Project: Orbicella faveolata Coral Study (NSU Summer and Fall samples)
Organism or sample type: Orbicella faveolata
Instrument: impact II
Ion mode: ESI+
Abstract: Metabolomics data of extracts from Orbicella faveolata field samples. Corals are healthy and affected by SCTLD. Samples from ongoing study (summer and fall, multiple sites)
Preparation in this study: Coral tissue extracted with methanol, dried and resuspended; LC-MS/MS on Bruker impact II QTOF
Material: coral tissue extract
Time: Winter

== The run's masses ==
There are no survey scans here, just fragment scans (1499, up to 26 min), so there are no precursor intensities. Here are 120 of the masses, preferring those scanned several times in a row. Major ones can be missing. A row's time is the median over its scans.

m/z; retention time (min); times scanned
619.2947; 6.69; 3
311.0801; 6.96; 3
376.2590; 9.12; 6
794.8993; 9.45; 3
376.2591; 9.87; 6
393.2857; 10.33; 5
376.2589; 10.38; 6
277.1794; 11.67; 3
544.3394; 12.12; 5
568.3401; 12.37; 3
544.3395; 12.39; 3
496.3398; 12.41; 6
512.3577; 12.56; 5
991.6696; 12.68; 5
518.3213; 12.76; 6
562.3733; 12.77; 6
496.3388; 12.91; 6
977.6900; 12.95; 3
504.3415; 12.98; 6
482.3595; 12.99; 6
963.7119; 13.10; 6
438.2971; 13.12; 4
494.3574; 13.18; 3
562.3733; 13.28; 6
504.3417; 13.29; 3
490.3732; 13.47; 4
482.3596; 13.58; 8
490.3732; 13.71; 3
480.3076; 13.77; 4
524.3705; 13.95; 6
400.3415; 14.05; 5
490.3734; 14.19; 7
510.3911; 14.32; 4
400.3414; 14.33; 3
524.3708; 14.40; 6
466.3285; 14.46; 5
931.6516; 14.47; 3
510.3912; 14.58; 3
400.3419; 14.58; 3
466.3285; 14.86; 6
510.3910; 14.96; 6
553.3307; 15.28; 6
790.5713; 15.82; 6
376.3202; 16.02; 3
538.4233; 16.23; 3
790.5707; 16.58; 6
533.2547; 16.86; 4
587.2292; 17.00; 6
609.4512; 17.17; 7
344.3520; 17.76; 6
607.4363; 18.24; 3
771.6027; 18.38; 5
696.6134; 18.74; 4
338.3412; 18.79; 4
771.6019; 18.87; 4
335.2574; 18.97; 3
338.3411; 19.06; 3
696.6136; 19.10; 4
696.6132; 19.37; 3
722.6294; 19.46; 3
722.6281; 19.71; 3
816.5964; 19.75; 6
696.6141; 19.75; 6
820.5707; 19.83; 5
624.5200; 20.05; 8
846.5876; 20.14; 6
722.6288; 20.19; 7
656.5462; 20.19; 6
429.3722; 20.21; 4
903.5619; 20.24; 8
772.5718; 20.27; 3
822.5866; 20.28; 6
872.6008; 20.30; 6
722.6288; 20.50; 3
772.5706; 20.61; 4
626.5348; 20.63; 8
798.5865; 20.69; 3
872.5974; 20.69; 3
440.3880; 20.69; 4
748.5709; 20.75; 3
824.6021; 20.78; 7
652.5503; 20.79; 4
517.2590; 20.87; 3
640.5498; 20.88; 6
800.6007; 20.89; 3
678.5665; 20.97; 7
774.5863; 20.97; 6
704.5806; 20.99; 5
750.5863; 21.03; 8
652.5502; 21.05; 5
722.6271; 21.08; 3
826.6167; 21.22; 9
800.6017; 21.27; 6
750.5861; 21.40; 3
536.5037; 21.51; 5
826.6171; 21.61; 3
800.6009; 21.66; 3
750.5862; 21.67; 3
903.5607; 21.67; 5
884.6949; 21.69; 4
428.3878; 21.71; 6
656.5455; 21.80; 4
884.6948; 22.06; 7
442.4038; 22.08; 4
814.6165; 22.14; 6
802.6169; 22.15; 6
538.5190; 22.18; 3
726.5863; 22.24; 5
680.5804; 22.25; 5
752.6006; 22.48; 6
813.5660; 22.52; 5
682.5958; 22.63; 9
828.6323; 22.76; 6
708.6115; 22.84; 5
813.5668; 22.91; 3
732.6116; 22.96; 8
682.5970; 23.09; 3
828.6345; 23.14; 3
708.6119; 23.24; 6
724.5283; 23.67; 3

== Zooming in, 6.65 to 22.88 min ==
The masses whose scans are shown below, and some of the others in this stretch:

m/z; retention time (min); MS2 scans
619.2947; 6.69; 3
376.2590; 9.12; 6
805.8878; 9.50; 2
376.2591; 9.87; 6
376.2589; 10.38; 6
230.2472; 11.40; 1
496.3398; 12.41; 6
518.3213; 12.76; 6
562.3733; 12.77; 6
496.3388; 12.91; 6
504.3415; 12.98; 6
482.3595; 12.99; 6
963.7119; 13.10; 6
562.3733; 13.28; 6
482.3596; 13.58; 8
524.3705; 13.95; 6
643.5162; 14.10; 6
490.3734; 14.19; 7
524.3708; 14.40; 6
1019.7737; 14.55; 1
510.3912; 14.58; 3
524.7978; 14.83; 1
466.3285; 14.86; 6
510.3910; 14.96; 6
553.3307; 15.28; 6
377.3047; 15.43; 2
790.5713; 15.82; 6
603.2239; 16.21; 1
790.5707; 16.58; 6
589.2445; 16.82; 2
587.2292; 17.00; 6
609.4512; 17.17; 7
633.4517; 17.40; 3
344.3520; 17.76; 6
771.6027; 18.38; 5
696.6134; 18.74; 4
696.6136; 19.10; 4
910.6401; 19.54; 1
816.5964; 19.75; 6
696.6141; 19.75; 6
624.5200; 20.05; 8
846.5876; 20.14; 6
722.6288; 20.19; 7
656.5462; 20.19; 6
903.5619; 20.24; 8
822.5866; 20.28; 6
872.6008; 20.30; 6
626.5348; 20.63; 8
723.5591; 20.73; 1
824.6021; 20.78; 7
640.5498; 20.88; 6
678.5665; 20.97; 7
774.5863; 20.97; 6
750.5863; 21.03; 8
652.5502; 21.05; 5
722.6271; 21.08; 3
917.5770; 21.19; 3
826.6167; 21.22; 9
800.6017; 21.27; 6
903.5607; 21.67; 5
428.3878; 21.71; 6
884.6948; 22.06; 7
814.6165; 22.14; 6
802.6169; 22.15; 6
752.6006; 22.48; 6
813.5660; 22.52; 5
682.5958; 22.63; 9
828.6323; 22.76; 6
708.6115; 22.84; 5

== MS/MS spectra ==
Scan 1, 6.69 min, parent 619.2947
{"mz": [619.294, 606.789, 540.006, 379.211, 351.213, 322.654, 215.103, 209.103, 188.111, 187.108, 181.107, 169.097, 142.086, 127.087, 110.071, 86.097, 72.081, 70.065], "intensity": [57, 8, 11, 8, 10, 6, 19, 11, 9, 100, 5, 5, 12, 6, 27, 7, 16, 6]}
Fragments with one fitting formula: 169.097 C8H13N2O2+, 127.087 C6H11N2O+, 110.071 C5H8N3+, 86.097 C5H12N+, 72.081 C4H10N+, 70.065 C4H8N+. Commonly read as 110.071 (histidine immonium), though other structures fit.

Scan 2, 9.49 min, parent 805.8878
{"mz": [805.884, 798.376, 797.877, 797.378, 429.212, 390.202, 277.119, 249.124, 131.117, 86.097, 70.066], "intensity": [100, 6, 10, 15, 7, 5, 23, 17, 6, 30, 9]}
Fragments with one fitting formula: 86.097 C5H12N+, 70.066 C4H8N+. Commonly read as 86.097 (leucine or isoleucine immonium), 70.066 (proline immonium), though other structures fit.

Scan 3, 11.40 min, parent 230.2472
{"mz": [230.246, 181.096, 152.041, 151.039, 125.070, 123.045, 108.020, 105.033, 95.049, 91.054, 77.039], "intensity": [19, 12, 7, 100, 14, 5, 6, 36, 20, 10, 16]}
No confident match or formula.

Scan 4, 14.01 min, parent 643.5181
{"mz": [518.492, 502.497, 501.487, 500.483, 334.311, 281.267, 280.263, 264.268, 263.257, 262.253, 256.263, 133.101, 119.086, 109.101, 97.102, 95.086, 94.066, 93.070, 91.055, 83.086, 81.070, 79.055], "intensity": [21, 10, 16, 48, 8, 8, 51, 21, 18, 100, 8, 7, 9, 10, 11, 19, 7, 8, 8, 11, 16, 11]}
[M+H]+ of C36H71N2O5P; a weak lead is CCCCCCCCCC=CCCC=CC(O)C(COP(=O)(O)CCN)NC(=O)CCCCCCCCCCCCCCC or something close to it. A better scan would help confirm this.
Annotated peaks: 518.492 C34H64NO2+ loss of C2H8NO3P; 502.497 C34H64NO+ loss of C2H8NO4P; 500.483 C34H62NO+; 334.311 C22H40NO+; 280.263 C18H34NO+; 264.268 C18H34N+; 262.253 C18H32N+; 256.263 C16H34NO+; 133.101 C10H13+; 119.086 C9H11+; 109.101 C8H13+; 97.102 C7H13+; 95.086 C7H11+; 94.066 C6H8N+; 93.070 C7H9+; 91.055 C7H7+; 83.086 C6H11+; 81.070 C6H9+; 79.055 C6H7+

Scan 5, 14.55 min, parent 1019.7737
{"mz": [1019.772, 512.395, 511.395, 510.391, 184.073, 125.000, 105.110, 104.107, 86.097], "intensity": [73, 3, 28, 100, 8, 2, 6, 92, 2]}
Ion formula probably C52H113N2O12P2+.
Annotated peaks: 1019.772 C52H113N2O12P2+ (precursor); 510.391 C26H57NO6P+; 104.107 C5H14NO+

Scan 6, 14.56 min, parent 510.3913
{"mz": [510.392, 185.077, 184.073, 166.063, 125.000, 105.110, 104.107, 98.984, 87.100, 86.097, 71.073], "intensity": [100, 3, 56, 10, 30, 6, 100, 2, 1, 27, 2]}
Lipid LPC O-18:0 (C26H56NO6P, [M+H]+), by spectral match. (ether lysophosphatidylcholine).
Annotated peaks: 510.392 C26H57NO6P+ (precursor); 166.063 C5H13NO3P+; 125.000 C2H6O4P+; 104.107 C5H14NO+; 98.984 H4O4P+; 86.097 C5H12N+

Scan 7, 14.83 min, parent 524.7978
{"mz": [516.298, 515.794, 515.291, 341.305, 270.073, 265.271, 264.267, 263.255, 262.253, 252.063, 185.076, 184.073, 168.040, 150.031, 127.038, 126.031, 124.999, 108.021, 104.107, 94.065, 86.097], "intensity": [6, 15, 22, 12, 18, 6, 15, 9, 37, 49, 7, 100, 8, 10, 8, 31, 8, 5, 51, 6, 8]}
Fragments with one fitting formula: 168.040 C6H6N3O3+, 104.107 C5H14NO+, 94.065 C6H8N+, 86.097 C5H12N+. Commonly read as 104.107 (choline), though other structures fit.

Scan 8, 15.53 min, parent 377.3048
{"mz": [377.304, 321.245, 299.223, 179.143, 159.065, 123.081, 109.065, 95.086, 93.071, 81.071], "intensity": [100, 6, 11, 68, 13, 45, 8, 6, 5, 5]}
C24H41O3+; most likely C24H40O3 as [M+H]+. No structure assigned.
Possible structures for C24H40O3 [M+H]+ (probability): 14% CCCCCc1oc(C=CCCCCCCCCCCC(=O)O)c(C)c1C (in silico); 86% not listed
Annotated peaks: 377.304 C24H41O3+ (precursor); 179.143 C12H19O+ loss of C12H22O2; 123.081 C8H11O+; 109.065 C7H9O+; 95.086 C7H11+

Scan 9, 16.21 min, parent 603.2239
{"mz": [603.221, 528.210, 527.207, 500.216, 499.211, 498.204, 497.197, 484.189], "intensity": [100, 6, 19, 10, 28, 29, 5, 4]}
Ion formula probably C35H31N4O6+.

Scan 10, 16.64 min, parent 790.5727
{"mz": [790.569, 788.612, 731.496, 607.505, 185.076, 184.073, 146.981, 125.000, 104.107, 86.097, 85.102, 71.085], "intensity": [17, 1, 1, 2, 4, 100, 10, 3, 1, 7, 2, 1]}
Ion formula probably C44H82NNaO7P+. Class: Glycerophospholipids.
Annotated peaks: 790.569 C44H82NNaO7P+ (precursor); 146.981 C2H5NaO4P+; 86.097 C5H12N+

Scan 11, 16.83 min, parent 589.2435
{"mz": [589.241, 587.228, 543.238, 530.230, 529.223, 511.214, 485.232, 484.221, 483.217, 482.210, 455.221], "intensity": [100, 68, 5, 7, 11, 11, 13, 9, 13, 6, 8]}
Ion formula probably C35H33N4O5+.

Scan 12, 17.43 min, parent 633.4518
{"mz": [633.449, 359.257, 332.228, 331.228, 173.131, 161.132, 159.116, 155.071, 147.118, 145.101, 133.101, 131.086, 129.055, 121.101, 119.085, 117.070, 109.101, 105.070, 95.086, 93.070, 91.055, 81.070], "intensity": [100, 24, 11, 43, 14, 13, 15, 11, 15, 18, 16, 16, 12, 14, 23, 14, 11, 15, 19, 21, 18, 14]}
Ion formula probably C41H61O5+.
Annotated peaks: 633.449 C41H61O5+ (precursor); 359.257 C23H35O3+; 331.228 C21H31O3+; 161.132 C12H17+; 159.116 C12H15+; 147.118 C11H15+; 145.101 C11H13+; 133.101 C10H13+; 131.086 C10H11+; 129.055 C6H9O3+; 121.101 C9H13+; 119.085 C9H11+; 117.070 C9H9+; 109.101 C8H13+; 105.070 C8H9+; 95.086 C7H11+; 93.070 C7H9+; 91.055 C7H7+; 81.070 C6H9+

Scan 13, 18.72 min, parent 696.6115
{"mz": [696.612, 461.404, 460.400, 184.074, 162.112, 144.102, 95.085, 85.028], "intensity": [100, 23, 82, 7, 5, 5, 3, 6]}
Fragments with one fitting formula: 144.102 C7H14NO2+, 85.028 C4H5O2+.

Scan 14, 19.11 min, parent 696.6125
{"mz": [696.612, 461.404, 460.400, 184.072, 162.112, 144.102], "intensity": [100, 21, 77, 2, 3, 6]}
Candidate ion formulas, none certain: C42H82NO6+, score 0.59. If C42H82NO6+: assigned product ions: 460.400 C26H54NO5+, 162.112 C7H16NO3+.

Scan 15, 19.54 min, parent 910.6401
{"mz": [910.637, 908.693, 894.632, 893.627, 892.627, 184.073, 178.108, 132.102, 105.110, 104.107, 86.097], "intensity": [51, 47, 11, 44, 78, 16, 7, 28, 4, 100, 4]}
Fragments with one fitting formula: 132.102 C6H14NO2+, 104.107 C5H14NO+. Commonly read as 104.107 (choline), though other structures fit.

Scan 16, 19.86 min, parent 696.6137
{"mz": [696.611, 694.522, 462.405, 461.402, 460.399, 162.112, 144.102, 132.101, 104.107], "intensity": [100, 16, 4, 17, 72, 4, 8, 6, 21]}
Candidate ion formulas, none certain: C42H82NO6+, score 0.68. If C42H82NO6+: assigned product ions: 460.399 C26H54NO5+, 162.112 C7H16NO3+.

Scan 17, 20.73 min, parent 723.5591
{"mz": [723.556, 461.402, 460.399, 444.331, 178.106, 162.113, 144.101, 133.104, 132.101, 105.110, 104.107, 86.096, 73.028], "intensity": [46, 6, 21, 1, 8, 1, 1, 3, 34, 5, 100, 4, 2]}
Ion formula probably C42H76NO8+. What was isolated is the M+1 isotope of that ion.

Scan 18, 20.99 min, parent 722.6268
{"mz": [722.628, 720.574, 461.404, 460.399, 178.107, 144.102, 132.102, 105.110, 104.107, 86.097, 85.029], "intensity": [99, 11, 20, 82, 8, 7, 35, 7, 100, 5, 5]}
Candidate ion formulas, none certain: C44H84NO6+, score 0.86. If C44H84NO6+: assigned ions: 460.399 C26H54NO5+, 178.107 C7H16NO4+, 85.029 C4H5O2+.

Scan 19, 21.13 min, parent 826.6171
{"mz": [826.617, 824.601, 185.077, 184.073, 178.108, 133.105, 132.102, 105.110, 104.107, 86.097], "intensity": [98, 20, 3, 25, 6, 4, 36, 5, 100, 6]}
Ion formula probably C50H84NO8+.
Annotated peaks: 826.617 C50H84NO8+ (precursor); 178.108 C7H16NO4+; 132.102 C6H14NO2+; 104.107 C5H14NO+; 86.097 C5H12N+

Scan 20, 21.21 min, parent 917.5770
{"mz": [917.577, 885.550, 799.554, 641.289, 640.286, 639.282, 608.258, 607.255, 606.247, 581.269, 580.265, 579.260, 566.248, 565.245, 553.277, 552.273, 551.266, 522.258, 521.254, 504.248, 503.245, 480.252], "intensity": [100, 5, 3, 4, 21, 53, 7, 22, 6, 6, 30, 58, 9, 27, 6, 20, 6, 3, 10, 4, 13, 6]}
[M+H]+ of C56H76N4O7; a weak lead is C=Cc1c(C)c2cc3nc(c4c5nc(cc6[nH]c(cc1[nH]2)c(C)c6CC)C(C)=C5C(=O)OC4(OC)C(=O)OC)C(CCC(=O)OCC=C(C)CCCC(C)CCCC(C)CCCC(C)C)C3C or something close to it. A better scan would help confirm this.
Annotated peaks: 917.577 C56H77N4O7+ (precursor); 885.550 C55H73N4O6+ loss of CH4O; 639.282 C36H39N4O7+; 607.255 C35H35N4O6+; 606.247 C37H36NO7+; 579.260 C34H35N4O5+; 565.245 C33H33N4O5+; 551.266 C33H35N4O4+

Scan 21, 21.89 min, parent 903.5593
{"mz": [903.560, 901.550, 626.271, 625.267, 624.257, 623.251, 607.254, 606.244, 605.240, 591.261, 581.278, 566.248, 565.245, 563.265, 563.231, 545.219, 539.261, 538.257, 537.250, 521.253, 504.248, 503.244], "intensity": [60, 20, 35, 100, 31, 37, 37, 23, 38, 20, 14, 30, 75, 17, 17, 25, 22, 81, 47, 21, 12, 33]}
C55H75N4O7+; most likely C55H74N4O7 as [M+H]+. No structure assigned. Class: Tetrapyrroles and derivatives.
Possible structures for C55H74N4O7 [M+H]+ (probability): 53% C=Cc1c(C)c2cc3nc(c4c5nc(cc6[nH]c(cc1[nH]2)c(C)c6CC)C(C)=C5C(=O)OC4(O)C(=O)OC)C(CCC(=O)OCC=C(C)CCCC(C)CCCC(C)CCCC(C)C)C3C; 3% CCC1=C(C)C2=NC1=CC1=C(C)C3=C(O)C(O)(C(=O)OC)C(=C4NC(=CC5=NC(=C2)C(C(C)=O)=C5C)C(C)C4CCC(=O)OCC=C(C)CCCC(C)CCCC(C)CCCC(C)C)C3=N1; 44% not listed
Annotated peaks: 903.560 C55H75N4O7+ (precursor); 625.267 C35H37N4O7+; 624.257 C35H36N4O7+•; 623.251 C35H35N4O7+; 607.254 C35H35N4O6+; 605.240 C35H33N4O6+; 591.261 C35H35N4O5+; 581.278 C34H37N4O5+; 565.245 C33H33N4O5+; 563.265 C34H35N4O4+; 545.219 C33H29N4O4+; 537.250 C32H33N4O4+

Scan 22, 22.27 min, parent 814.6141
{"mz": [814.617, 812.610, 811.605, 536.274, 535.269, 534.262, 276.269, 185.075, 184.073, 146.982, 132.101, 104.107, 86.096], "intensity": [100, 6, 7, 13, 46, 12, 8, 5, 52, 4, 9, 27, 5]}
Fragments with one fitting formula: 104.107 C5H14NO+, 86.096 C5H12N+. Commonly read as 104.107 (choline), though other structures fit.

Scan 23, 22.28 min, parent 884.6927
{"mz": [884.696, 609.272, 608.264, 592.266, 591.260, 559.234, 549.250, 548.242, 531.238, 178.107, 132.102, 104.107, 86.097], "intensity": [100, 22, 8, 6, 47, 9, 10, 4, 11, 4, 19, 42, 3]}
Fragments with one fitting formula: 132.102 C6H14NO2+, 104.107 C5H14NO+, 86.097 C5H12N+. Commonly read as 104.107 (choline), though other structures fit.

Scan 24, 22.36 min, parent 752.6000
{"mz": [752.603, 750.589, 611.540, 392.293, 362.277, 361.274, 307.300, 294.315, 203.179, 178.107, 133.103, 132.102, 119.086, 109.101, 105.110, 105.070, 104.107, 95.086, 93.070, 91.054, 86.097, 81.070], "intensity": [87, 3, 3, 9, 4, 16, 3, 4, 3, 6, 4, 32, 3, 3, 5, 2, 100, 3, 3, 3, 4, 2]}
Ion formula probably C44H82NO8+.
Annotated peaks: 752.603 C44H82NO8+ (precursor); 361.274 C23H37O3+; 178.107 C7H16NO4+; 132.102 C6H14NO2+; 104.107 C5H14NO+

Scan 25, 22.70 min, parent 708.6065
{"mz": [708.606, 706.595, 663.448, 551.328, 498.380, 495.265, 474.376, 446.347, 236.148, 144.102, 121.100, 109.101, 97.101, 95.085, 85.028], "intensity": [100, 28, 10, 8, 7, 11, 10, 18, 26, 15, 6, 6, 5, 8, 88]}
Fragments with one fitting formula: 121.100 C9H13+, 109.101 C8H13+, 97.101 C7H13+, 95.085 C7H11+, 85.028 C4H5O2+.

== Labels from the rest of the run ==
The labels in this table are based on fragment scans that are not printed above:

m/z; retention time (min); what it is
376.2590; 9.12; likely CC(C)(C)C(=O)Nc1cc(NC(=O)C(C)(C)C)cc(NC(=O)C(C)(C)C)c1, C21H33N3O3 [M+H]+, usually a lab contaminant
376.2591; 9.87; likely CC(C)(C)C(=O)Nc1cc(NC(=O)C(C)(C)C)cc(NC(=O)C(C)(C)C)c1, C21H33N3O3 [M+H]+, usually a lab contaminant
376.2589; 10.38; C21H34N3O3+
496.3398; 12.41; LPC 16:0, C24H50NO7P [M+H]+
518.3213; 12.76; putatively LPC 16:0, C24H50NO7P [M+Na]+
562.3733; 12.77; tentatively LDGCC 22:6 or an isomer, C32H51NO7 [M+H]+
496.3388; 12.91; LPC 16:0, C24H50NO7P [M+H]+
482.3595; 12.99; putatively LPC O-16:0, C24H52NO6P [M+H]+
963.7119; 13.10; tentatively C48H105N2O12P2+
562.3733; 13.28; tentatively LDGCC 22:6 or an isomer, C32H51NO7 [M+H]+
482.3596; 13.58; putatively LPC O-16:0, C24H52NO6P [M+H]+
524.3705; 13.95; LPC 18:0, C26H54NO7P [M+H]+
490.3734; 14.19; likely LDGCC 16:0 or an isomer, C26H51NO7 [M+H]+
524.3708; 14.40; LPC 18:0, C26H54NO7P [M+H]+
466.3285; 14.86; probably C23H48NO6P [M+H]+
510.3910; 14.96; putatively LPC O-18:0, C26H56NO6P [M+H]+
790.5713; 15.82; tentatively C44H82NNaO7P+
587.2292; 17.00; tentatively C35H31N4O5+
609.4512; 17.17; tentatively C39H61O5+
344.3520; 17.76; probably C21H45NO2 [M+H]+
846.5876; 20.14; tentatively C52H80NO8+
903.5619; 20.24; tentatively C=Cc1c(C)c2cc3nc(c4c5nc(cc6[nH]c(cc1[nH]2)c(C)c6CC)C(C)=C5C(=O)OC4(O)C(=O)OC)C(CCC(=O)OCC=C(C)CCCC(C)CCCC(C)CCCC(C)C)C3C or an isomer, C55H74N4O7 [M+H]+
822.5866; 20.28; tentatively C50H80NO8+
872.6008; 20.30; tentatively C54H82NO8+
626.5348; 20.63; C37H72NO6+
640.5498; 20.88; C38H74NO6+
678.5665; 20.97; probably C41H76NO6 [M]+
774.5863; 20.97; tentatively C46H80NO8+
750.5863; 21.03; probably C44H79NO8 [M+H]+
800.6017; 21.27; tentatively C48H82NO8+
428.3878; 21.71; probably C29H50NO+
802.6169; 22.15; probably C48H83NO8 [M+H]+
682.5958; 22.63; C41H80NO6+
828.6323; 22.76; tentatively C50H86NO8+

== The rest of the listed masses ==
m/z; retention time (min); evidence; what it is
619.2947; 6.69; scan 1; unassigned
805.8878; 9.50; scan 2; unassigned
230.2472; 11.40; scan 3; unassigned
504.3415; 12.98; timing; probably [M+Na]+ of the molecule that gives 482.3595 (putatively LPC O-16:0)
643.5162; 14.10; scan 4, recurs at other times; tentatively CCCCCCCCCC=CCCC=CC(O)C(COP(=O)(O)CCN)NC(=O)CCCCCCCCCCCCCCC or an isomer, C36H71N2O5P [M+H]+ (perhaps background, or a peak's tail)
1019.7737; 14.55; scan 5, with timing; probably [2M+H]+ of the molecule that gives 510.3912 (putatively LPC O-18:0)
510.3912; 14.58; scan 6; putatively LPC O-18:0, C26H56NO6P [M+H]+
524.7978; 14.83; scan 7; unassigned
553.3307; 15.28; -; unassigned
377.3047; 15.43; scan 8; probably C24H40O3 [M+H]+
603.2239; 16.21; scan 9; tentatively C35H31N4O6+
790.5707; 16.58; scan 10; tentatively C44H82NNaO7P+
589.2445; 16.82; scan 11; tentatively C35H33N4O5+
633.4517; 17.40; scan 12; tentatively C41H61O5+
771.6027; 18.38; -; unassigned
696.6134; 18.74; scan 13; unassigned
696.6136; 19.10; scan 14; unassigned
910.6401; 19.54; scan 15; unassigned
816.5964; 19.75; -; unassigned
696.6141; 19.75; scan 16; unassigned
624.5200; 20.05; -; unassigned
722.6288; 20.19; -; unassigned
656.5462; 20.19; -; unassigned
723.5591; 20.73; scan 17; perhaps an isotope peak of C42H76NO8+
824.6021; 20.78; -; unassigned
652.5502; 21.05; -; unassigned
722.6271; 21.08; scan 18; unassigned
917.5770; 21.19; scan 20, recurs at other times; tentatively C=Cc1c(C)c2cc3nc(c4c5nc(cc6[nH]c(cc1[nH]2)c(C)c6CC)C(C)=C5C(=O)OC4(OC)C(=O)OC)C(CCC(=O)OCC=C(C)CCCC(C)CCCC(C)CCCC(C)C)C3C or an isomer, C56H76N4O7 [M+H]+ (perhaps background, or a peak's tail)
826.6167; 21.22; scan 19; tentatively C50H84NO8+
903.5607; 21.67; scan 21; probably C55H74N4O7 [M+H]+
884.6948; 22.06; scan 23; unassigned
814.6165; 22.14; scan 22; unassigned
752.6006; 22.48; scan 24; tentatively C44H82NO8+
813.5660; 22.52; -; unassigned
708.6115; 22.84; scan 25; unassigned

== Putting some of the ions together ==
- At 12.99 min, 2 masses probably come from one molecule, putatively LPC O-16:0 (C24H52NO6P): 482.3595 [M+H]+ and 504.3415 [M+Na]+.
- At 14.58 min, 2 masses probably come from one molecule, putatively LPC O-18:0 (C26H56NO6P): 510.3912 [M+H]+ and 1019.7737 [2M+H]+.